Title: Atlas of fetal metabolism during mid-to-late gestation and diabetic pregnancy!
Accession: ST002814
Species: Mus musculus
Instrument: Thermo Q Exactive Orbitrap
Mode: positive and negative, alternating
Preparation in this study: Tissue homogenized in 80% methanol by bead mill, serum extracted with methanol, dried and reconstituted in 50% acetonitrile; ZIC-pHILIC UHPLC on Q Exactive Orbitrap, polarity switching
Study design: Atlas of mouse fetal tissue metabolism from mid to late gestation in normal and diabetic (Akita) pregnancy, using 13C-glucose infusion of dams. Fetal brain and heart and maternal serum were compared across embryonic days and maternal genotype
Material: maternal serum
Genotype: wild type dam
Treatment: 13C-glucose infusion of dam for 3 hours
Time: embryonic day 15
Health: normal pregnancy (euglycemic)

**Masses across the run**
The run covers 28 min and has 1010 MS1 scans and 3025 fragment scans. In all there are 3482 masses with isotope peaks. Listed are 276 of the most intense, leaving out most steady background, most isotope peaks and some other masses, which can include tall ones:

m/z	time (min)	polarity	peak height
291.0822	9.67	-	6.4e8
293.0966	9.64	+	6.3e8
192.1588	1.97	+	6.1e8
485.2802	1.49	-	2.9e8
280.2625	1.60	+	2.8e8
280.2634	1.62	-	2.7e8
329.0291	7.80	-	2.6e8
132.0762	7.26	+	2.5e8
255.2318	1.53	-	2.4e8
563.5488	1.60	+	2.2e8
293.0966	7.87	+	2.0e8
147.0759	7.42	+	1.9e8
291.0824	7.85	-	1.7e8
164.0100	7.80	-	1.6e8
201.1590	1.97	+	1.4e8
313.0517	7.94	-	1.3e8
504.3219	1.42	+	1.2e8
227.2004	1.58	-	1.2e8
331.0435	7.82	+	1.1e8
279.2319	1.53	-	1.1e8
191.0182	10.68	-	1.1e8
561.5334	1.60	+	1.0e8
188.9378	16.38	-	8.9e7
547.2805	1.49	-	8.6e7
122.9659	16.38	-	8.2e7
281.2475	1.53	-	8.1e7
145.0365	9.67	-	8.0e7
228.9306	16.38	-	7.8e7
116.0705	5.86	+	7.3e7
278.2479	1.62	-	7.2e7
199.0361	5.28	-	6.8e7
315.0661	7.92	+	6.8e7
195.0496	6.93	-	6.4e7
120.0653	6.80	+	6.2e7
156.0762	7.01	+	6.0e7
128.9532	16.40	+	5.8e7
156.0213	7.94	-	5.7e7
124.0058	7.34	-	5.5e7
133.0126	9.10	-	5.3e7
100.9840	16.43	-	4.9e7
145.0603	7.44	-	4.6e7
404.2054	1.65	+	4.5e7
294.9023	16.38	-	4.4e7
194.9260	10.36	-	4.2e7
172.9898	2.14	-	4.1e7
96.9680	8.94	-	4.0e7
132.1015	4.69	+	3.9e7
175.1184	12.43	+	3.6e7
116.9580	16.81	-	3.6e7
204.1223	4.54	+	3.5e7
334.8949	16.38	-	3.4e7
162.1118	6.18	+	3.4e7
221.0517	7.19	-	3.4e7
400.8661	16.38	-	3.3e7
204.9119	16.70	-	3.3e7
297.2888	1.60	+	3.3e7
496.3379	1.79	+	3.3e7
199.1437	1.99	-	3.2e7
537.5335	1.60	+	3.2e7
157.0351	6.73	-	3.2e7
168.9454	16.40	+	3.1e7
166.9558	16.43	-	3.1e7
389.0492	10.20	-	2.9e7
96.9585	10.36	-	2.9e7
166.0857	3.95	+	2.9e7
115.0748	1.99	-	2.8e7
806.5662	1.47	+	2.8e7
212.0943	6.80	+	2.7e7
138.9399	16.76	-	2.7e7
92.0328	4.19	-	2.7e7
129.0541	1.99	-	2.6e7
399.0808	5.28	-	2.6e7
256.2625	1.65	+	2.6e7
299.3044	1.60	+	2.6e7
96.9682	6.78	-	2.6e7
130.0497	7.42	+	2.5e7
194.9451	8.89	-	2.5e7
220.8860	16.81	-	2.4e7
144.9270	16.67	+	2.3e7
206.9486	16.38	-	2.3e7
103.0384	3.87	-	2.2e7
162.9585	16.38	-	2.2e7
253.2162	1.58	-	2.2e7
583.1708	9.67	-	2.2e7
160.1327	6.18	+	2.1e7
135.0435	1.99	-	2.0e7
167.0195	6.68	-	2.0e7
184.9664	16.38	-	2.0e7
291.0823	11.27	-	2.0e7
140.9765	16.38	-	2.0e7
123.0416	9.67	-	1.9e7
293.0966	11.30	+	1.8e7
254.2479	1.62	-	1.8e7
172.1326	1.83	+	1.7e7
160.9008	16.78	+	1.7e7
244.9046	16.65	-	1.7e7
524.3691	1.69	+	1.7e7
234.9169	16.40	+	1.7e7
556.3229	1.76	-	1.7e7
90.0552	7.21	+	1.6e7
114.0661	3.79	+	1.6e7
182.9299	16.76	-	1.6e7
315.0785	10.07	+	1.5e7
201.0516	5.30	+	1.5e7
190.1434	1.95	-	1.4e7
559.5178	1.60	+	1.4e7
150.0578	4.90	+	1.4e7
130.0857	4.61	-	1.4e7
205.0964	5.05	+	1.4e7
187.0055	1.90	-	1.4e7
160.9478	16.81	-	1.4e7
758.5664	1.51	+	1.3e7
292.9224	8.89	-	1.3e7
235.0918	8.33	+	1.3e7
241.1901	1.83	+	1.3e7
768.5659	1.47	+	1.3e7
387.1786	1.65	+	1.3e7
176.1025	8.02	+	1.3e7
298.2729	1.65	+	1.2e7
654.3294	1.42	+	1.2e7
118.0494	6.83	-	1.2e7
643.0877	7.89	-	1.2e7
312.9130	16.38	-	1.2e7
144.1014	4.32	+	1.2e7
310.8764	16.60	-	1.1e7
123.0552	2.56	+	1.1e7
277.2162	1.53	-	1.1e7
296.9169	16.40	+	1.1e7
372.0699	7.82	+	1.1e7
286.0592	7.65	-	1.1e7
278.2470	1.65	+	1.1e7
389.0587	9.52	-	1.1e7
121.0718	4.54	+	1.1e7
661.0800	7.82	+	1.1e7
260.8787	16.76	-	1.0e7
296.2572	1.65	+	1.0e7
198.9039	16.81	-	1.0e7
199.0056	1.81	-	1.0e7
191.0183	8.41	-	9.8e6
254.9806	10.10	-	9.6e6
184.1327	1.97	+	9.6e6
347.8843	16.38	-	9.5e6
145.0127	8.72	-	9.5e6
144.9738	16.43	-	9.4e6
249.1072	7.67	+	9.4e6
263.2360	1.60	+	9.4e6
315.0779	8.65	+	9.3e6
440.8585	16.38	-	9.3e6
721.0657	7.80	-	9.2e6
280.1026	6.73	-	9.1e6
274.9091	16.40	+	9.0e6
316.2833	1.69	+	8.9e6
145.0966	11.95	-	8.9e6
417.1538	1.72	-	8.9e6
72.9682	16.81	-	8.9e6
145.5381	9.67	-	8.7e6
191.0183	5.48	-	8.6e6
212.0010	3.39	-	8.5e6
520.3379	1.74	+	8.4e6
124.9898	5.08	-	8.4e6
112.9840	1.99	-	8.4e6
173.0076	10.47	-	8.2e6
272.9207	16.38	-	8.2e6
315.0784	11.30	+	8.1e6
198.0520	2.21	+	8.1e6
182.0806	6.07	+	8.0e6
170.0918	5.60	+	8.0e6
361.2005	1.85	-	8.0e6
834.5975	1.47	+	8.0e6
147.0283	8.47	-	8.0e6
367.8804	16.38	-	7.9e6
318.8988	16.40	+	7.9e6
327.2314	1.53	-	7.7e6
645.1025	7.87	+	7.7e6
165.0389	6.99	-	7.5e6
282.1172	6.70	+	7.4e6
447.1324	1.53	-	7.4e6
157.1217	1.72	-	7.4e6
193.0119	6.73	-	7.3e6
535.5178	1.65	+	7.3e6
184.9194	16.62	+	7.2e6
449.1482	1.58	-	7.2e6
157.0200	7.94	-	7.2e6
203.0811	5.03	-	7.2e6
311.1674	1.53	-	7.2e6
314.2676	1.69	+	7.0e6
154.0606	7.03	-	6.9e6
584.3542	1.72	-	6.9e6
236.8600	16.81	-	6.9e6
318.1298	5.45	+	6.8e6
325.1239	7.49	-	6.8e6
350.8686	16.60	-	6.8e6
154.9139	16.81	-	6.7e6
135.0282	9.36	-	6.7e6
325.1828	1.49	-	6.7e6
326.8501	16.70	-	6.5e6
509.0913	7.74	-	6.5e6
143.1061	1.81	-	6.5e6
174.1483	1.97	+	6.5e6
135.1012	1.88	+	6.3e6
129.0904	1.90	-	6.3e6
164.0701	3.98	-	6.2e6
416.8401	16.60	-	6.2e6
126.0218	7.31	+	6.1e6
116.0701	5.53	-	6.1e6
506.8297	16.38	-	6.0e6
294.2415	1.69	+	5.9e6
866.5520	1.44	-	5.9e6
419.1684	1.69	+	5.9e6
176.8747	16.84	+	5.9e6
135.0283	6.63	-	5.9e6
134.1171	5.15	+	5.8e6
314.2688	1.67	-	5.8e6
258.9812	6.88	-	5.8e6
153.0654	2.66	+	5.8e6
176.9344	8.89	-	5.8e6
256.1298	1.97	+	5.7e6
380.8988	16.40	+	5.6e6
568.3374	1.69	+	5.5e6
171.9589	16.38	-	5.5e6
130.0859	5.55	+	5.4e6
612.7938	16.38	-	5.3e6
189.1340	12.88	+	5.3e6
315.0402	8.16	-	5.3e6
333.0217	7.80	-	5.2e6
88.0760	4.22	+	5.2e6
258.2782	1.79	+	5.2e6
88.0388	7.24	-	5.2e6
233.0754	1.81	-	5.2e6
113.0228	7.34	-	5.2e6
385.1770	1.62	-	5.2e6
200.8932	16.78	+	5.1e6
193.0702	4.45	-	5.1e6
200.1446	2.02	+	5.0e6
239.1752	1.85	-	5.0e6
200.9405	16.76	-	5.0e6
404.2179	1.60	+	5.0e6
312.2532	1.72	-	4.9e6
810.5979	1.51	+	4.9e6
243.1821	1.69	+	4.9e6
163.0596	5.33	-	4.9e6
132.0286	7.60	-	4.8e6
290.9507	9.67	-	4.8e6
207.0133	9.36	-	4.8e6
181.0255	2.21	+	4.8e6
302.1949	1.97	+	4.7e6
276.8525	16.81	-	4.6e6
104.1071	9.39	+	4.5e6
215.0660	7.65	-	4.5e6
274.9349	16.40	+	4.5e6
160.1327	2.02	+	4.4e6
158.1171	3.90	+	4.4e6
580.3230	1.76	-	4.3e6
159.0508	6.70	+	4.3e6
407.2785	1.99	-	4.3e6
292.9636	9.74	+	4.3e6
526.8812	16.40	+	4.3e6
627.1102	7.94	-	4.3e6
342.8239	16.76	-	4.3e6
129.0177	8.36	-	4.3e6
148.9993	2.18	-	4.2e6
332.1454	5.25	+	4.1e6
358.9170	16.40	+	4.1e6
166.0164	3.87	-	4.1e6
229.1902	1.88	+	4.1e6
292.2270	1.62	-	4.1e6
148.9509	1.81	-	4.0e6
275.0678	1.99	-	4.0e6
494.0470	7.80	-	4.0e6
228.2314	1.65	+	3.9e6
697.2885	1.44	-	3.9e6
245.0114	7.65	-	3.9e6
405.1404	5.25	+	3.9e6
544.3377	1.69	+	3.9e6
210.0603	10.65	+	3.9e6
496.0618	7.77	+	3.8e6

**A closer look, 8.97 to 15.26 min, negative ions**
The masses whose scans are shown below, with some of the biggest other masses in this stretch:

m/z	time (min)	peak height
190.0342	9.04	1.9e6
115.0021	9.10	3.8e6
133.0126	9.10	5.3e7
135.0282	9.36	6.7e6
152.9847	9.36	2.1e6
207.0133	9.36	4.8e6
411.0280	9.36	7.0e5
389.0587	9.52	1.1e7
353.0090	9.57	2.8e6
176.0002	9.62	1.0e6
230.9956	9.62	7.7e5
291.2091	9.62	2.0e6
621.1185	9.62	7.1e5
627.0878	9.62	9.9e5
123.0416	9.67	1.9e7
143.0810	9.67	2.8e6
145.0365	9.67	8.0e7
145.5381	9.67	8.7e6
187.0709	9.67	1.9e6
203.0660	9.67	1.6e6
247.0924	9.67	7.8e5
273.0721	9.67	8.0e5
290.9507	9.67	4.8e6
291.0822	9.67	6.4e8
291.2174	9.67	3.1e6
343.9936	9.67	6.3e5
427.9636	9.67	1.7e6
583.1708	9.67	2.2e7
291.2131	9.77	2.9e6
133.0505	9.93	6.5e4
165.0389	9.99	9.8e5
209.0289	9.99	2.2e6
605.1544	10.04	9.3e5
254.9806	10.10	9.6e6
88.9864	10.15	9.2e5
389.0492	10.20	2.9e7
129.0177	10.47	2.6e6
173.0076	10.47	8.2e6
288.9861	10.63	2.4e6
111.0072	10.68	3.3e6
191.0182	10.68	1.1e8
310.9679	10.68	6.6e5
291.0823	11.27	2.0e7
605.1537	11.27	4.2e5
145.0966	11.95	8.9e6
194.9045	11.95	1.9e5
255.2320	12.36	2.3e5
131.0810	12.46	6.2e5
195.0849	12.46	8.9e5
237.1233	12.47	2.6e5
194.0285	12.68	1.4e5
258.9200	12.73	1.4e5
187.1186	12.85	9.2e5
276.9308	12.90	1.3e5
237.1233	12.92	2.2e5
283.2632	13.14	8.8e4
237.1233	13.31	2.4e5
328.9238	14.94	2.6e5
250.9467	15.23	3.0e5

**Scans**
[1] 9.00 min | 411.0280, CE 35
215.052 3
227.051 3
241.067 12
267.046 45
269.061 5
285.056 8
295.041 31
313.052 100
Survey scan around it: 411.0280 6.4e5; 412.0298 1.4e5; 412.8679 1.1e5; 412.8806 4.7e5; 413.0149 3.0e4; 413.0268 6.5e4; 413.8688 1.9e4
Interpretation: Precursor loses H3PO4 to 313.052. Ranked ion formulas (unconfirmed): C11H17N4O7P2S-, score 0.27.

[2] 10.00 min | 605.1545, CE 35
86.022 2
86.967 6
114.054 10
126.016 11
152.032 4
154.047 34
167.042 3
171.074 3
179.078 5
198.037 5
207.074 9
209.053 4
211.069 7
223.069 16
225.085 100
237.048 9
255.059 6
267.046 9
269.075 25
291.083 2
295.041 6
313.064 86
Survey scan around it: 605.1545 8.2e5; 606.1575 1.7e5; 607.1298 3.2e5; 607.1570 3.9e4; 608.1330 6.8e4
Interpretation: Composition C20H30N4NaO16-; not identified further. Another ion of the same compound would help confirm this.
Fragment ions: 114.054 C3H9NNaO2-; 179.078 C4H11N4O4-; 207.074 C5H11N4O5-; 211.069 C4H11N4O6-

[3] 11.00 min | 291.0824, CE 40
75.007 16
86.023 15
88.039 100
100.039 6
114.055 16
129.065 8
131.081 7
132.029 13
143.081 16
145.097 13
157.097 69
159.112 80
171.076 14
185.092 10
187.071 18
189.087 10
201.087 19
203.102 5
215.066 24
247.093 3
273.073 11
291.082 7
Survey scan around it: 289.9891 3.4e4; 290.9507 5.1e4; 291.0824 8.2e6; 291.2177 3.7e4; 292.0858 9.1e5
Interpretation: Best structure, with high confidence: EDTA, O=C(O)CN(CCN(CC(=O)O)CC(=O)O)CC(=O)O (C10H16N2O8, [M-H]-).

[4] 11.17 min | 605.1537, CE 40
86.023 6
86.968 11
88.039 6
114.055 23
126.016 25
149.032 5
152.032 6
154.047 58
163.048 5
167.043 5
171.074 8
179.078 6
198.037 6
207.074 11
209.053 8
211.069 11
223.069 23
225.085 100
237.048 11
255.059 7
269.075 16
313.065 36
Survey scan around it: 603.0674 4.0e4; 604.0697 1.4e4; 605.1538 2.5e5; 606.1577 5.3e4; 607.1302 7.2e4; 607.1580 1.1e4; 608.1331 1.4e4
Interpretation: Appears at about the same time as scan 3, and the two masses fit one molecule, C10H16N2O8, as [M-H]- there and [2M+Na-2H]- here. That would make the ion C20H30N4NaO16-.
Fragment ions: 179.078 C4H11N4O4-; 207.074 C5H11N4O5-; 209.053 C4H9N4O6-; 237.048 C5H9N4O7-

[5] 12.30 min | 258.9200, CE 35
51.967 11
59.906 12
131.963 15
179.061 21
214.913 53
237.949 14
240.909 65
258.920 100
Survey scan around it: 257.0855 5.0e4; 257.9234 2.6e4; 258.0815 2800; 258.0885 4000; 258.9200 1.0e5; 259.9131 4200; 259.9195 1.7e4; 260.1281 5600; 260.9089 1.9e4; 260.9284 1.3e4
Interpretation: Reads as inorganic or metal-containing ion.

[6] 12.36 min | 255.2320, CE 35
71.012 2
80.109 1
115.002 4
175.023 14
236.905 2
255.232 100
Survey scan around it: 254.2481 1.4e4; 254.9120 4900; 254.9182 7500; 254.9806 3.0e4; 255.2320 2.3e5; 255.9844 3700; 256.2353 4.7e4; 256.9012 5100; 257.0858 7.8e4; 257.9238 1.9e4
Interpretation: Ion formula probably C16H31O2-. This scan alone may not settle the call.

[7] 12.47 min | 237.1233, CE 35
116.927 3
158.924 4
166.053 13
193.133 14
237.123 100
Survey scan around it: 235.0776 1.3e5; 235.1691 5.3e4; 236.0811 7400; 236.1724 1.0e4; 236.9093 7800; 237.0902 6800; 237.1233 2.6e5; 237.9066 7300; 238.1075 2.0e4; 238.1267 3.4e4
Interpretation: Ion formula probably C12H17N2O3-. This scan alone may not settle the call.

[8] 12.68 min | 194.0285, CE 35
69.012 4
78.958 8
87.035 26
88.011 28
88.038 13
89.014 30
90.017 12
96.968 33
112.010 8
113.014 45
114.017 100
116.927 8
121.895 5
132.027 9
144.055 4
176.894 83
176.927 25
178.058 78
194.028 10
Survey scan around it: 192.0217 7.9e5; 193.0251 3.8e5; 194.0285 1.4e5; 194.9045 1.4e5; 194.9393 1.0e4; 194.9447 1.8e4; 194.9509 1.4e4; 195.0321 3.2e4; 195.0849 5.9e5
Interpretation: Reads as inorganic or metal-containing ion. This scan alone may not settle the call.

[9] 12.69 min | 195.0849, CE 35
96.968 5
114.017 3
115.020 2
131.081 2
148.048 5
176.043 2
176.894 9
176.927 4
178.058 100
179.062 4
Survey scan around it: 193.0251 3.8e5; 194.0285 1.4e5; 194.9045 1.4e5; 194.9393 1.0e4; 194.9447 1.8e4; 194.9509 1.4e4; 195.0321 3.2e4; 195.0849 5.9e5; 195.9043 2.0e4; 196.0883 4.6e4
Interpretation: Ion formula probably C6H12N4NaO2-. Another ion of the same compound would help confirm this.

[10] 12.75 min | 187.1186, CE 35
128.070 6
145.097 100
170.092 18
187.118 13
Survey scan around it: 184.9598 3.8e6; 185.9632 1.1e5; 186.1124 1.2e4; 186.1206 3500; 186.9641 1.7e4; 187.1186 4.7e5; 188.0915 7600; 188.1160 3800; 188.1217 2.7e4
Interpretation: Tentatively Homoarginine, N=C(N)NCCCCC(N)C(=O)O (C7H16N4O2, [M-H]-). Much of the strong signal is not assigned to this ion.

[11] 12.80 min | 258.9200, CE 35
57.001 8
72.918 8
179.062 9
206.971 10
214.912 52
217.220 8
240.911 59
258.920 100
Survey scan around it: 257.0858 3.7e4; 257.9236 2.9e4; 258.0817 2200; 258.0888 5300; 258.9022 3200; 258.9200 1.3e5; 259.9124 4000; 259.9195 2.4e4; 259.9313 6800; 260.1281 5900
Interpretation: Reads as inorganic or metal-containing ion.

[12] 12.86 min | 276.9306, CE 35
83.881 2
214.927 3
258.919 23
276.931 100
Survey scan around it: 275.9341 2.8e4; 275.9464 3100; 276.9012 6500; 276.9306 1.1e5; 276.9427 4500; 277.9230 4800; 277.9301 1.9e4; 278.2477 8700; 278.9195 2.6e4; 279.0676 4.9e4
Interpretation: Reads as inorganic or metal-containing ion. This scan alone may not settle the call.

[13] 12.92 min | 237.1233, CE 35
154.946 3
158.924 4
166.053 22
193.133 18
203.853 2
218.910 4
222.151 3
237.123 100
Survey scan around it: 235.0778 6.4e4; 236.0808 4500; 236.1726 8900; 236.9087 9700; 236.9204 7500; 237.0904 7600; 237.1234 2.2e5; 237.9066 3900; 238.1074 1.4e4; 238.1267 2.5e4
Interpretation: Ion formula probably C12H17N2O3-. This scan alone may not settle the call.

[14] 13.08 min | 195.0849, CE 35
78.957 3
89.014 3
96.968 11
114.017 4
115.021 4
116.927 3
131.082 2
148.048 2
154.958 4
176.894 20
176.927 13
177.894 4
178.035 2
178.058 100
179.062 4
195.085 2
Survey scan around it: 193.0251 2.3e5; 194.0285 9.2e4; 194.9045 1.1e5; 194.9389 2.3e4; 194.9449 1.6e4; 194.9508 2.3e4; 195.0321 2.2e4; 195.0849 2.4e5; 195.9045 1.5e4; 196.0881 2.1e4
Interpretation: Ion formula probably C6H12N4NaO2-. Another ion of the same compound would help confirm this.

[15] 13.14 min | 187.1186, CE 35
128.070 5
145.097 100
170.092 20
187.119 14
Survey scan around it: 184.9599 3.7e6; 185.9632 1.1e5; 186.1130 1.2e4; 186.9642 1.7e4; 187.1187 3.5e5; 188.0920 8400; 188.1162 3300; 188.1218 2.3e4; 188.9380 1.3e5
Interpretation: Tentatively Homoarginine, N=C(N)NCCCCC(N)C(=O)O (C7H16N4O2, [M-H]-). Much of the strong signal is not assigned to this ion.

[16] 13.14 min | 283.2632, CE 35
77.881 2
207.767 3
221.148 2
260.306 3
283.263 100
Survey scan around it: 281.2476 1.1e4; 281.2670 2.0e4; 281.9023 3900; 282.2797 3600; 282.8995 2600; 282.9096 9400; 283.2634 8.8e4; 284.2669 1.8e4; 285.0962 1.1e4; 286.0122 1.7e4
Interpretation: Composition C18H35O2-; not identified further.

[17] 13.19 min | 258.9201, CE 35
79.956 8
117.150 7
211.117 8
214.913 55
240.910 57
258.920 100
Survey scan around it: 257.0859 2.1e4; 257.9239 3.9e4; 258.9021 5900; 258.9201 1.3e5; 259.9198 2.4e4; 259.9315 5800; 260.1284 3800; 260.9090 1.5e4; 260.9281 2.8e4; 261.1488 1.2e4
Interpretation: Reads as inorganic or metal-containing ion.

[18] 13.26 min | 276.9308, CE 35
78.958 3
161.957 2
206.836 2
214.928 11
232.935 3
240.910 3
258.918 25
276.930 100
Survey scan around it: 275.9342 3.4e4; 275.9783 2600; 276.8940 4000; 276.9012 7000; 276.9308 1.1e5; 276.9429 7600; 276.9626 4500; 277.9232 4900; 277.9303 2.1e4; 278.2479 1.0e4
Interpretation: Reads as inorganic or metal-containing ion.

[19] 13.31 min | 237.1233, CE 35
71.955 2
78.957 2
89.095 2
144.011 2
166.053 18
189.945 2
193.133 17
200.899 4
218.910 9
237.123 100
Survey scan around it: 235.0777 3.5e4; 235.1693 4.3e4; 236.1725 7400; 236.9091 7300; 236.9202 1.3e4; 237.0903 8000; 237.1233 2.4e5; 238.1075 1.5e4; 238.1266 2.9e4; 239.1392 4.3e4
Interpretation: Ion formula probably C12H17N2O3-. This scan alone may not settle the call.

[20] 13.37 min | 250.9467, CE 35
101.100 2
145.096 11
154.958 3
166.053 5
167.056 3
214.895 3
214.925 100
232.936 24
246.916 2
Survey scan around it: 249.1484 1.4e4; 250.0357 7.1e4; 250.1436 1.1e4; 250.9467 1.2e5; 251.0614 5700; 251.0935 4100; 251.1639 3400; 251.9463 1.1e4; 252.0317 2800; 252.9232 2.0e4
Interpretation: Reads as inorganic or metal-containing ion.

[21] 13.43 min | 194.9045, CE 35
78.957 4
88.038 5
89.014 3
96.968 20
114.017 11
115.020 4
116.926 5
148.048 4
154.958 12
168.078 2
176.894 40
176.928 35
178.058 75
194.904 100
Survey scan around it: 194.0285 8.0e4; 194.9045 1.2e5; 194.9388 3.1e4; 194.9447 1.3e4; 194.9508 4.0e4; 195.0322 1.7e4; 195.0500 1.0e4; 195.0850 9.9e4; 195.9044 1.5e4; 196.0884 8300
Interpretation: Reads as inorganic or metal-containing ion. The spectrum may be mixed.

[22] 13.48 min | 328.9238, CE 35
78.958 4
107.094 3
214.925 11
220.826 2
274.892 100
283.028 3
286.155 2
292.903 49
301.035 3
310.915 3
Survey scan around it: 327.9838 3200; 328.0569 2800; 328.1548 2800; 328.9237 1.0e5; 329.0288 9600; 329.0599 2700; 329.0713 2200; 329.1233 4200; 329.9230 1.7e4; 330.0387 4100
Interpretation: Reads as inorganic or metal-containing ion.

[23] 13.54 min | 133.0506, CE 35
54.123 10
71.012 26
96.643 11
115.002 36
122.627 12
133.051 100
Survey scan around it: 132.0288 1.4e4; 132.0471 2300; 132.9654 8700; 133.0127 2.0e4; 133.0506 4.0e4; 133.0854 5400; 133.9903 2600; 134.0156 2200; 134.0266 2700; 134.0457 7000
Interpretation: Ion formula probably C5H9O4-. This scan alone may not settle the call.

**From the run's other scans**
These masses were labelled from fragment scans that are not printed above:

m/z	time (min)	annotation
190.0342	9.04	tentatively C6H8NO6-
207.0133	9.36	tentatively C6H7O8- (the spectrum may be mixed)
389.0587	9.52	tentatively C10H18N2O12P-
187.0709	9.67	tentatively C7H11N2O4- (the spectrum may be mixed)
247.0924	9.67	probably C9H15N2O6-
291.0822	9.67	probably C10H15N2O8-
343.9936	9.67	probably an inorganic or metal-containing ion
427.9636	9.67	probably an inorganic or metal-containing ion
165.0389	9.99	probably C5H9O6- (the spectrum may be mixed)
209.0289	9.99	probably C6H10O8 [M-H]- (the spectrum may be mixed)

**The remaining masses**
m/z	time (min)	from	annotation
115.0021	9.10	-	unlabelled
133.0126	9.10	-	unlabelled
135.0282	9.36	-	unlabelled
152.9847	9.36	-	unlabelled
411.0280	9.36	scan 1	unlabelled
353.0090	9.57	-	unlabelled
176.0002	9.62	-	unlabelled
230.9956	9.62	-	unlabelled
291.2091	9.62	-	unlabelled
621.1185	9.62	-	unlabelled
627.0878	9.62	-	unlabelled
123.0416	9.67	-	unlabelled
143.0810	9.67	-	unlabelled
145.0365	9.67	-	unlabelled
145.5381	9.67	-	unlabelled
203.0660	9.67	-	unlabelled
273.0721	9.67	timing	probably [M-H-H2O]- of the molecule that gives 291.0822 (C10H16N2O8)
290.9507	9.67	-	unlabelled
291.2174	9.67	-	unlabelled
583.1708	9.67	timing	probably [2M-H]- of the molecule that gives 291.0822 (C10H16N2O8)
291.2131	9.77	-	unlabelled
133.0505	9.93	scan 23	tentatively C5H9O4-
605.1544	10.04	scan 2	probably C20H30N4NaO16-
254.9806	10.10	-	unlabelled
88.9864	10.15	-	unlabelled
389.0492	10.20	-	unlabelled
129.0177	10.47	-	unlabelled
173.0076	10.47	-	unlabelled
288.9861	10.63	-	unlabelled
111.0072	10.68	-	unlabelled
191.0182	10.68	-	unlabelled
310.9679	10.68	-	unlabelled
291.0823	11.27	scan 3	likely EDTA, C10H16N2O8 [M-H]-, usually a lab contaminant
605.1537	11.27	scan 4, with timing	probably [2M+Na-2H]- of the molecule that gives 291.0823 (likely EDTA), usually a lab contaminant
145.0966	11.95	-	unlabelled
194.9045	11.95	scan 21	probably an inorganic or metal-containing ion
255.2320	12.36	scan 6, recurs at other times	tentatively C16H31O2- (perhaps background, or a peak's tail)
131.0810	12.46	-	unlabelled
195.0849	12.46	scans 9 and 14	tentatively C6H12N4NaO2-
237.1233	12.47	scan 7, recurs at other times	tentatively C12H17N2O3- (perhaps background, or a peak's tail)
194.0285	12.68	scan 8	probably an inorganic or metal-containing ion
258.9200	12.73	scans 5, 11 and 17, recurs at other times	probably an inorganic or metal-containing ion (perhaps background, or a peak's tail)
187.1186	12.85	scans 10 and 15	tentatively Homoarginine, C7H16N4O2 [M-H]- (the spectrum may be mixed)
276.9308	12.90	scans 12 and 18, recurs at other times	probably an inorganic or metal-containing ion (perhaps background, or a peak's tail)
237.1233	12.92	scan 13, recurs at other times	tentatively C12H17N2O3- (perhaps background, or a peak's tail)
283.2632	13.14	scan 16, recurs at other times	probably C18H35O2- (perhaps background, or a peak's tail)
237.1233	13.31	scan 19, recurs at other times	tentatively C12H17N2O3- (perhaps background, or a peak's tail)
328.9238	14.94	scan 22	probably an inorganic or metal-containing ion
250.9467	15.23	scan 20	probably an inorganic or metal-containing ion

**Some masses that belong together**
- At 9.67 min, 3 masses probably come from one molecule, C10H16N2O8: 291.0822 [M-H]-, 273.0721 [M-H-H2O]- and 583.1708 [2M-H]-.
- At 11.27 min, 2 masses probably come from one molecule, likely EDTA (C10H16N2O8), usually a lab contaminant: 291.0823 [M-H]- and 605.1537 [2M+Na-2H]-.